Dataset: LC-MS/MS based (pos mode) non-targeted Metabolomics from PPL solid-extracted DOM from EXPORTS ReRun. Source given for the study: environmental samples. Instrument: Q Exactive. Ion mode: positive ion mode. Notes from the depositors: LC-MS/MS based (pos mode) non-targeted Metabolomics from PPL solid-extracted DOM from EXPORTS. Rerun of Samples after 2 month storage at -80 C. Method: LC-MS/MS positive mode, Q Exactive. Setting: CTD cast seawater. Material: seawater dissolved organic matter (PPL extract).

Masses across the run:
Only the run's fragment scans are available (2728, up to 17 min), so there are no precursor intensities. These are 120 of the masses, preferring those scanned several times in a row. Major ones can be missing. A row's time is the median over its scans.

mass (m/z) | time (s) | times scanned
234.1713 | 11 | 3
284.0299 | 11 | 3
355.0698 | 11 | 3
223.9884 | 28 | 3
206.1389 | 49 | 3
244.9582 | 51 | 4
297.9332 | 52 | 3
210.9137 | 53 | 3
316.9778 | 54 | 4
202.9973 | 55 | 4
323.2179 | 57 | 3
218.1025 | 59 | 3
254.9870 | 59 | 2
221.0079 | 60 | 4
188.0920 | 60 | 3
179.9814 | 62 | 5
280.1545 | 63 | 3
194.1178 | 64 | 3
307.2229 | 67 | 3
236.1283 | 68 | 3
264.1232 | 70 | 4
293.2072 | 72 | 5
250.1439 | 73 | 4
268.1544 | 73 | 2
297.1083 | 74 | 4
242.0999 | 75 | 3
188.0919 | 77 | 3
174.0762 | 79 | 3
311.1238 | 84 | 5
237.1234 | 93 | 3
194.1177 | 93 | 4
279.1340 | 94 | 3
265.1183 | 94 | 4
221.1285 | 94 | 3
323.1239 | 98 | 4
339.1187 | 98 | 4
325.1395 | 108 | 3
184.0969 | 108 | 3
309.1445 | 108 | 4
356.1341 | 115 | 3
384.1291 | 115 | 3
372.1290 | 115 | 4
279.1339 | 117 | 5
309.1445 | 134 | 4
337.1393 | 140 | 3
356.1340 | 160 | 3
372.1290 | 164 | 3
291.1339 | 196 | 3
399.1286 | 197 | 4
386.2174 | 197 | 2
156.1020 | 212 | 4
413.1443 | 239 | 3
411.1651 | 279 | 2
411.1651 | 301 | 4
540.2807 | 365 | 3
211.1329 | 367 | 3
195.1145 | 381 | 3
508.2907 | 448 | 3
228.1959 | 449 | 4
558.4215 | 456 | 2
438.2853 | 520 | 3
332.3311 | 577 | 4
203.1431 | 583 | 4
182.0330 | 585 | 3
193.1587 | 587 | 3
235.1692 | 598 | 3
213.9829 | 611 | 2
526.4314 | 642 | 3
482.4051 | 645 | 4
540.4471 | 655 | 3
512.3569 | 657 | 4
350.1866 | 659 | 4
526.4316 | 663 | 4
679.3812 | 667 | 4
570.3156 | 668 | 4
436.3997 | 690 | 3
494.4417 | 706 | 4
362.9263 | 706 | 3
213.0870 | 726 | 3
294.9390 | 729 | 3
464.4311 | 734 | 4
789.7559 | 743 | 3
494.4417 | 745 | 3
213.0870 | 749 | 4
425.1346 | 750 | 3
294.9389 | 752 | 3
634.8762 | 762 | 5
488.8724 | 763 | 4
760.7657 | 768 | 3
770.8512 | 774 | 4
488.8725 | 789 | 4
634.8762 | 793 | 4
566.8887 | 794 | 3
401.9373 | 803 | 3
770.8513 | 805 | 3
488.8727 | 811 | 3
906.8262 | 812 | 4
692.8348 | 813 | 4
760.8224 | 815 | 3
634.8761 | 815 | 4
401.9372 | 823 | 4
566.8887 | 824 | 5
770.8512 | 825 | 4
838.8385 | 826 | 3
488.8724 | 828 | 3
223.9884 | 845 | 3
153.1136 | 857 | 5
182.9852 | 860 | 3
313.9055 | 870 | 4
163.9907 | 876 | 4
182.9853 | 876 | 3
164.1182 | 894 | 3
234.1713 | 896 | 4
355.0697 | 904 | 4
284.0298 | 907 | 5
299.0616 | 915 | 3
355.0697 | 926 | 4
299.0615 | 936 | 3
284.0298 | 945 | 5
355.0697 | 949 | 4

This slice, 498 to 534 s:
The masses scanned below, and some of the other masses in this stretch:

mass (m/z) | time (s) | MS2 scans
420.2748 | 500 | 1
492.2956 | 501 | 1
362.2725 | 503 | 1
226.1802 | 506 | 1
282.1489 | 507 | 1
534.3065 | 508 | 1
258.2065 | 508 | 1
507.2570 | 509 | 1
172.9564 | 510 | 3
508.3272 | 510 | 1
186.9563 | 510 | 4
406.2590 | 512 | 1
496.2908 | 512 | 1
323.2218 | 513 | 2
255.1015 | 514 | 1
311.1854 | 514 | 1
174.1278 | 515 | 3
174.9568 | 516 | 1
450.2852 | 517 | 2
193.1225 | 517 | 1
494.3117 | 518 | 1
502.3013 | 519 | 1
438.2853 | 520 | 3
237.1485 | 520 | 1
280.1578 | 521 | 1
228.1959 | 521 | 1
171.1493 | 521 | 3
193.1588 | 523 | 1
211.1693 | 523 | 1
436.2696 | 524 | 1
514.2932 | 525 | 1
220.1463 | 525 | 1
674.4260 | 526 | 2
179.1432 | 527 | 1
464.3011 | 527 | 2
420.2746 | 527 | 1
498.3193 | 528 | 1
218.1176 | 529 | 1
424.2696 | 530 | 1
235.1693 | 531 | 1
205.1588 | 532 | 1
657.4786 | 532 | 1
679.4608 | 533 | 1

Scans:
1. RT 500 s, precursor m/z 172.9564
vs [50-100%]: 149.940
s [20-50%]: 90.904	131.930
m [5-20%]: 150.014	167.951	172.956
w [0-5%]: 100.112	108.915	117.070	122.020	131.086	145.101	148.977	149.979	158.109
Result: Reads as inorganic or metal-containing ion. (p = 0.80)

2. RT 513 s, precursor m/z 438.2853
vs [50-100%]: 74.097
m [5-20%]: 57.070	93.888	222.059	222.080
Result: Tentative composition C24H40NO6+. (p = 0.52).
Annotated peaks:
57.070: C4H9+
74.097: C4H12N+

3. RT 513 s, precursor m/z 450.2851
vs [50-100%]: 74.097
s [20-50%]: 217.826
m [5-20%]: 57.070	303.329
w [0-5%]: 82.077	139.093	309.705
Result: Tentative composition C25H40NO6+. A better scan would help confirm this. (p = 0.70).
Annotated peaks:
57.070: C4H9+
74.097: C4H12N+

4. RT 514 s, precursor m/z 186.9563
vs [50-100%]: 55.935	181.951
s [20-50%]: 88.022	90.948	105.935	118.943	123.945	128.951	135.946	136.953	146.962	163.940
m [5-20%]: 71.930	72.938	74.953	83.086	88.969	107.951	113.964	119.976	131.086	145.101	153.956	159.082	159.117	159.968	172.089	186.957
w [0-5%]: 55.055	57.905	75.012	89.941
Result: Reads as inorganic or metal-containing ion. (p = 0.80)

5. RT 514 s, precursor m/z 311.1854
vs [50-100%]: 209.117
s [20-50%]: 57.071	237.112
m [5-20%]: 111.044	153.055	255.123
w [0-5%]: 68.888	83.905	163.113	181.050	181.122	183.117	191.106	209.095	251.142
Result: Ion C17H27O5+, likely [M+H]+ of C17H26O5; structure open. (p = 0.82).
Annotated peaks:
57.071: C4H9+
111.044: C6H7O2+
153.055: C8H9O3+
191.106: C12H15O2+
209.117: C12H17O3+
255.123: C13H19O5+

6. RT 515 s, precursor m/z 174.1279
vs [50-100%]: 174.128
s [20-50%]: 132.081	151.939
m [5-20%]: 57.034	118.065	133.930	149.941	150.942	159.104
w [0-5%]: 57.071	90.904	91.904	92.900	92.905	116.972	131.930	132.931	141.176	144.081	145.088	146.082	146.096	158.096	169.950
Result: Composition C12H16N+; not identified further.

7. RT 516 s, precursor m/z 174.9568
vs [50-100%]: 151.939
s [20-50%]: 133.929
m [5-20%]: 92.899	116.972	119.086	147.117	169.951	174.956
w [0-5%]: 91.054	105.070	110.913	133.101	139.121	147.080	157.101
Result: Reads as inorganic or metal-containing ion. (p = 0.80)

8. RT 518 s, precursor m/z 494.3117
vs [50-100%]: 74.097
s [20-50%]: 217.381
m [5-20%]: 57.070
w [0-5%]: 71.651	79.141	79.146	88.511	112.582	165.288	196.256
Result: Tentative composition C27H44NO7+. Another ion of the same compound would help confirm this. (p = 0.69).
Annotated peaks:
57.070: C4H9+
74.097: C4H12N+

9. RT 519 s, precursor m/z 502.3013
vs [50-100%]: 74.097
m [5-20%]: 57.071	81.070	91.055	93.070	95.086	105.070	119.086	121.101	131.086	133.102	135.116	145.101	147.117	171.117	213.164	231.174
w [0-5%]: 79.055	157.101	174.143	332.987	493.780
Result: Formula candidates: C25H44NO9+, score 0.72. Under C25H44NO9+: assigned product ions: 231.174 C16H23O+, 213.164 C16H21+, 171.117 C13H15+, 157.101 C12H13+, 147.117 C11H15+, 145.101 C11H13+, 135.116 C10H15+, 133.102 C10H13+, 131.086 C10H11+, 121.101 C9H13+, 119.086 C9H11+, 105.070 C8H9+, 95.086 C7H11+, 93.070 C7H9+, 91.055 C7H7+, 81.070 C6H9+, 79.055 C6H7+, 57.071 C4H9+. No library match.

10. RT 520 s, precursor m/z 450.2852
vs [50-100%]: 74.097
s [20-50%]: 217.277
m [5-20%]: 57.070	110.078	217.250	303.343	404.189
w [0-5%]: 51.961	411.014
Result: Tentative composition C25H40NO6+. A better scan would help confirm this. (p = 0.70).
Annotated peaks:
57.070: C4H9+
74.097: C4H12N+

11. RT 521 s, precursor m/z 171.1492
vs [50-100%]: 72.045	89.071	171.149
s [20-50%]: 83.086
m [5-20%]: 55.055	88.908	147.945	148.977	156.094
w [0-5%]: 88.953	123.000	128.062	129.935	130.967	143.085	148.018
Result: Ion C9H19N2O+, likely [M+H]+ of C9H18N2O; structure open. (p = 0.89).
Annotated peaks:
55.055: C4H7+
72.045: C3H6NO+
83.086: C6H11+
89.071: C3H9N2O+
171.149: C9H19N2O+ (precursor)
Candidates for C9H18N2O [M+H]+, with the chance of each:
3-Cyclohexyl-1,1-dimethylurea, CN(C)C(=O)NC1CCCCC1 (0.14)
other (0.86)

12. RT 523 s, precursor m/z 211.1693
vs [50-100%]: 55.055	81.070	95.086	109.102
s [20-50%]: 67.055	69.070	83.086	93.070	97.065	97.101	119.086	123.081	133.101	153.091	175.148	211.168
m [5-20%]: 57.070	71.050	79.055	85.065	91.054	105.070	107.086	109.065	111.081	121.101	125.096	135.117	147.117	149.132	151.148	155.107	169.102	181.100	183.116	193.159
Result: Probably FA 13:1;O, C13H24O3, as [M+H-H2O]+. (p = 0.73).
Annotated peaks:
55.055: C4H7+
57.070: C4H9+
67.055: C5H7+
69.070: C5H9+
71.050: C4H7O+
79.055: C6H7+
81.070: C6H9+
83.086: C6H11+
85.065: C5H9O+
91.054: C7H7+
93.070: C7H9+
95.086: C7H11+
97.065: C6H9O+
97.101: C7H13+
105.070: C8H9+
107.086: C8H11+
109.065: C7H9O+
109.102: C8H13+
111.081: C7H11O+
121.101: C9H13+
123.081: C8H11O+
125.096: C8H13O+
133.101: C10H13+
135.117: C10H15+
147.117: C11H15+
149.132: C11H17+
151.148: C11H19+
153.091: C9H13O2+
155.107: C9H15O2+
175.148: C13H19+
193.159: C13H21O+
211.168: C13H23O2+ (precursor)

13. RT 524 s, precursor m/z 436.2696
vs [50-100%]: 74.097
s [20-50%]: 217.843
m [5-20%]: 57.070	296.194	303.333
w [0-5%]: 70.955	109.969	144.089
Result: Small ions: 74.097 C4H12N+, 57.070 C4H9+. Formula candidates: C24H38NO6+, score 0.35. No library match.

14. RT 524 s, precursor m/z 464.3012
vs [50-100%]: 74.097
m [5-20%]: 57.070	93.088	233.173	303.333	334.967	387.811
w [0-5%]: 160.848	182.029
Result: Composition C26H42NO6+; not identified further. A better scan would help confirm this. (p = 0.93).
Annotated peaks:
57.070: C4H9+

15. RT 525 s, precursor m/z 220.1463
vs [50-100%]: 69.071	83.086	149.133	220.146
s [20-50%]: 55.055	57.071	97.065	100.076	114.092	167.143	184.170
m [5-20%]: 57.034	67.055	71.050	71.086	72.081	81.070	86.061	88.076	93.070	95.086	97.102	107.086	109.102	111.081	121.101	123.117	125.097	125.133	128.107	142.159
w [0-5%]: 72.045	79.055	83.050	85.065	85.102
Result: Precursor loses HCl to 184.170. Small ions: 167.143 C11H19O+, 149.133 C11H17+, 142.159 C9H20N+, 128.107 C7H14NO+, 125.133 C9H17+, 125.097 C8H13O+, 123.117 C9H15+, 121.101 C9H13+, 114.092 C6H12NO+, 111.081 C7H11O+, 109.102 C8H13+, 107.086 C8H11+, 100.076 C5H10NO+, 97.102 C7H13+, 97.065 C6H9O+, 95.086 C7H11+, 93.070 C7H9+, 88.076 C4H10NO+, 86.061 C4H8NO+, 83.086 C6H11+, 83.050 C5H7O+, 81.070 C6H9+, 79.055 C6H7+, 72.081 C4H10N+, 72.045 C3H6NO+, 71.050 C4H7O+, 69.071 C5H9+, 67.055 C5H7+. Formula: undetermined. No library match.

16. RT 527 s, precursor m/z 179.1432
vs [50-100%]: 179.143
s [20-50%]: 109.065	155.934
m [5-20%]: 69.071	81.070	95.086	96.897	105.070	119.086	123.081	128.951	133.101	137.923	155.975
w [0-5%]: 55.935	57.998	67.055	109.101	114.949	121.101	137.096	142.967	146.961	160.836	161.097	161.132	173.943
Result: Ion C12H19O+, likely [M+H]+ of C12H18O; structure open. (p = 0.83).
Annotated peaks:
67.055: C5H7+
69.071: C5H9+
81.070: C6H9+
95.086: C7H11+
105.070: C8H9+
109.065: C7H9O+
109.101: C8H13+
119.086: C9H11+
121.101: C9H13+
123.081: C8H11O+
133.101: C10H13+
137.096: C9H13O+
161.132: C12H17+
179.143: C12H19O+ (precursor)

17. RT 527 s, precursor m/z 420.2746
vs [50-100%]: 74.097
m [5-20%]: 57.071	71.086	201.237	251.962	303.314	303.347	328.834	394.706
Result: Tentative composition C24H38NO5+. A better scan would help confirm this. (p = 0.78).
Annotated peaks:
57.071: C4H9+
71.086: C5H11+
74.097: C4H12N+

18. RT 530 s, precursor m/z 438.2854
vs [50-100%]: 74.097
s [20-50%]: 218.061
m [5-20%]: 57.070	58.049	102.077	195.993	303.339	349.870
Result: Tentative composition C24H40NO6+. A better scan would help confirm this. (p = 0.72).
Annotated peaks:
57.070: C4H9+
74.097: C4H12N+

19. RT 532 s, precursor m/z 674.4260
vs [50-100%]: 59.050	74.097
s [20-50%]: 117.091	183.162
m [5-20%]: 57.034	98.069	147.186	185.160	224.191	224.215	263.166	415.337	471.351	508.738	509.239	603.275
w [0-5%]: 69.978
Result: Small ions: 117.091 C6H13O2+, 74.097 C4H12N+. Formula: undetermined. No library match.

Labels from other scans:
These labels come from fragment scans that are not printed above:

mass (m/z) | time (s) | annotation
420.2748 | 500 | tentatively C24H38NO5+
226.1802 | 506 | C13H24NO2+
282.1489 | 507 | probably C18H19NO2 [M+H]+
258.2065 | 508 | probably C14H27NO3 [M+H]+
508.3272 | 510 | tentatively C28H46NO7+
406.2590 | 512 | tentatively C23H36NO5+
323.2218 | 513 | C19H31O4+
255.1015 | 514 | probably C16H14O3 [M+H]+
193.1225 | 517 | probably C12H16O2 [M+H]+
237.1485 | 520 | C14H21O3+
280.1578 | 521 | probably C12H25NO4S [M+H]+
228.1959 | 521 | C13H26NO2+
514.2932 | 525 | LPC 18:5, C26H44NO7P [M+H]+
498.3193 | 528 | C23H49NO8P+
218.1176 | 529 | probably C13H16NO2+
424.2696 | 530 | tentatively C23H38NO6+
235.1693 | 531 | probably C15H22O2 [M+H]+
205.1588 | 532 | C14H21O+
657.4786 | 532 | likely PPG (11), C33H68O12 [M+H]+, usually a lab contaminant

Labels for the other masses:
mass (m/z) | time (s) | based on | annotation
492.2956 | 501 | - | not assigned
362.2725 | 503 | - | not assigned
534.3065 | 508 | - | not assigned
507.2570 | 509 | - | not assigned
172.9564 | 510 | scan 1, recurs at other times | probably an inorganic or metal-containing ion (perhaps background, or a peak's tail)
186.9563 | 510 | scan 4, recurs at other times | probably an inorganic or metal-containing ion (perhaps background, or a peak's tail)
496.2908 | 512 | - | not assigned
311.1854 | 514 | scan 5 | probably C17H26O5 [M+H]+
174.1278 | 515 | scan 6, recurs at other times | probably C12H16N+ (perhaps background, or a peak's tail)
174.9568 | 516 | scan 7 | probably an inorganic or metal-containing ion
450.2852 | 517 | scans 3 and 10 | tentatively C25H40NO6+
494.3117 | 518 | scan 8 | tentatively C27H44NO7+
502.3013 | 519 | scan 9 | not assigned
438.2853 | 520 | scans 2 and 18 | tentatively C24H40NO6+
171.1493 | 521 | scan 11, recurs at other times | probably C9H18N2O [M+H]+ (perhaps background, or a peak's tail)
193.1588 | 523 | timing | probably [M+H-2H2O]+ of the molecule that gives 211.1693 (likely FA 13:1;O)
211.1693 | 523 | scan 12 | likely FA 13:1;O, C13H24O3 [M+H-H2O]+
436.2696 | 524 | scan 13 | not assigned
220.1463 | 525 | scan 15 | not assigned
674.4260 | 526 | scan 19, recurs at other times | not assigned (perhaps background, or a peak's tail)
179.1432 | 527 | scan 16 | probably C12H18O [M+H]+
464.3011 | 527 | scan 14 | probably C26H42NO6+
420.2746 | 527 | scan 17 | tentatively C24H38NO5+
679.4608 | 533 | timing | probably [M+Na]+ of the molecule that gives 657.4786 (likely PPG (11)), usually a lab contaminant

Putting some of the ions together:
- At 523 s, 2 masses probably come from one molecule, likely FA 13:1;O (C13H24O3): 211.1693 [M+H-H2O]+ and 193.1588 [M+H-2H2O]+.
- At 532 s, 2 masses probably come from one molecule, likely PPG (11) (C33H68O12), usually a lab contaminant: 657.4786 [M+H]+ and 679.4608 [M+Na]+.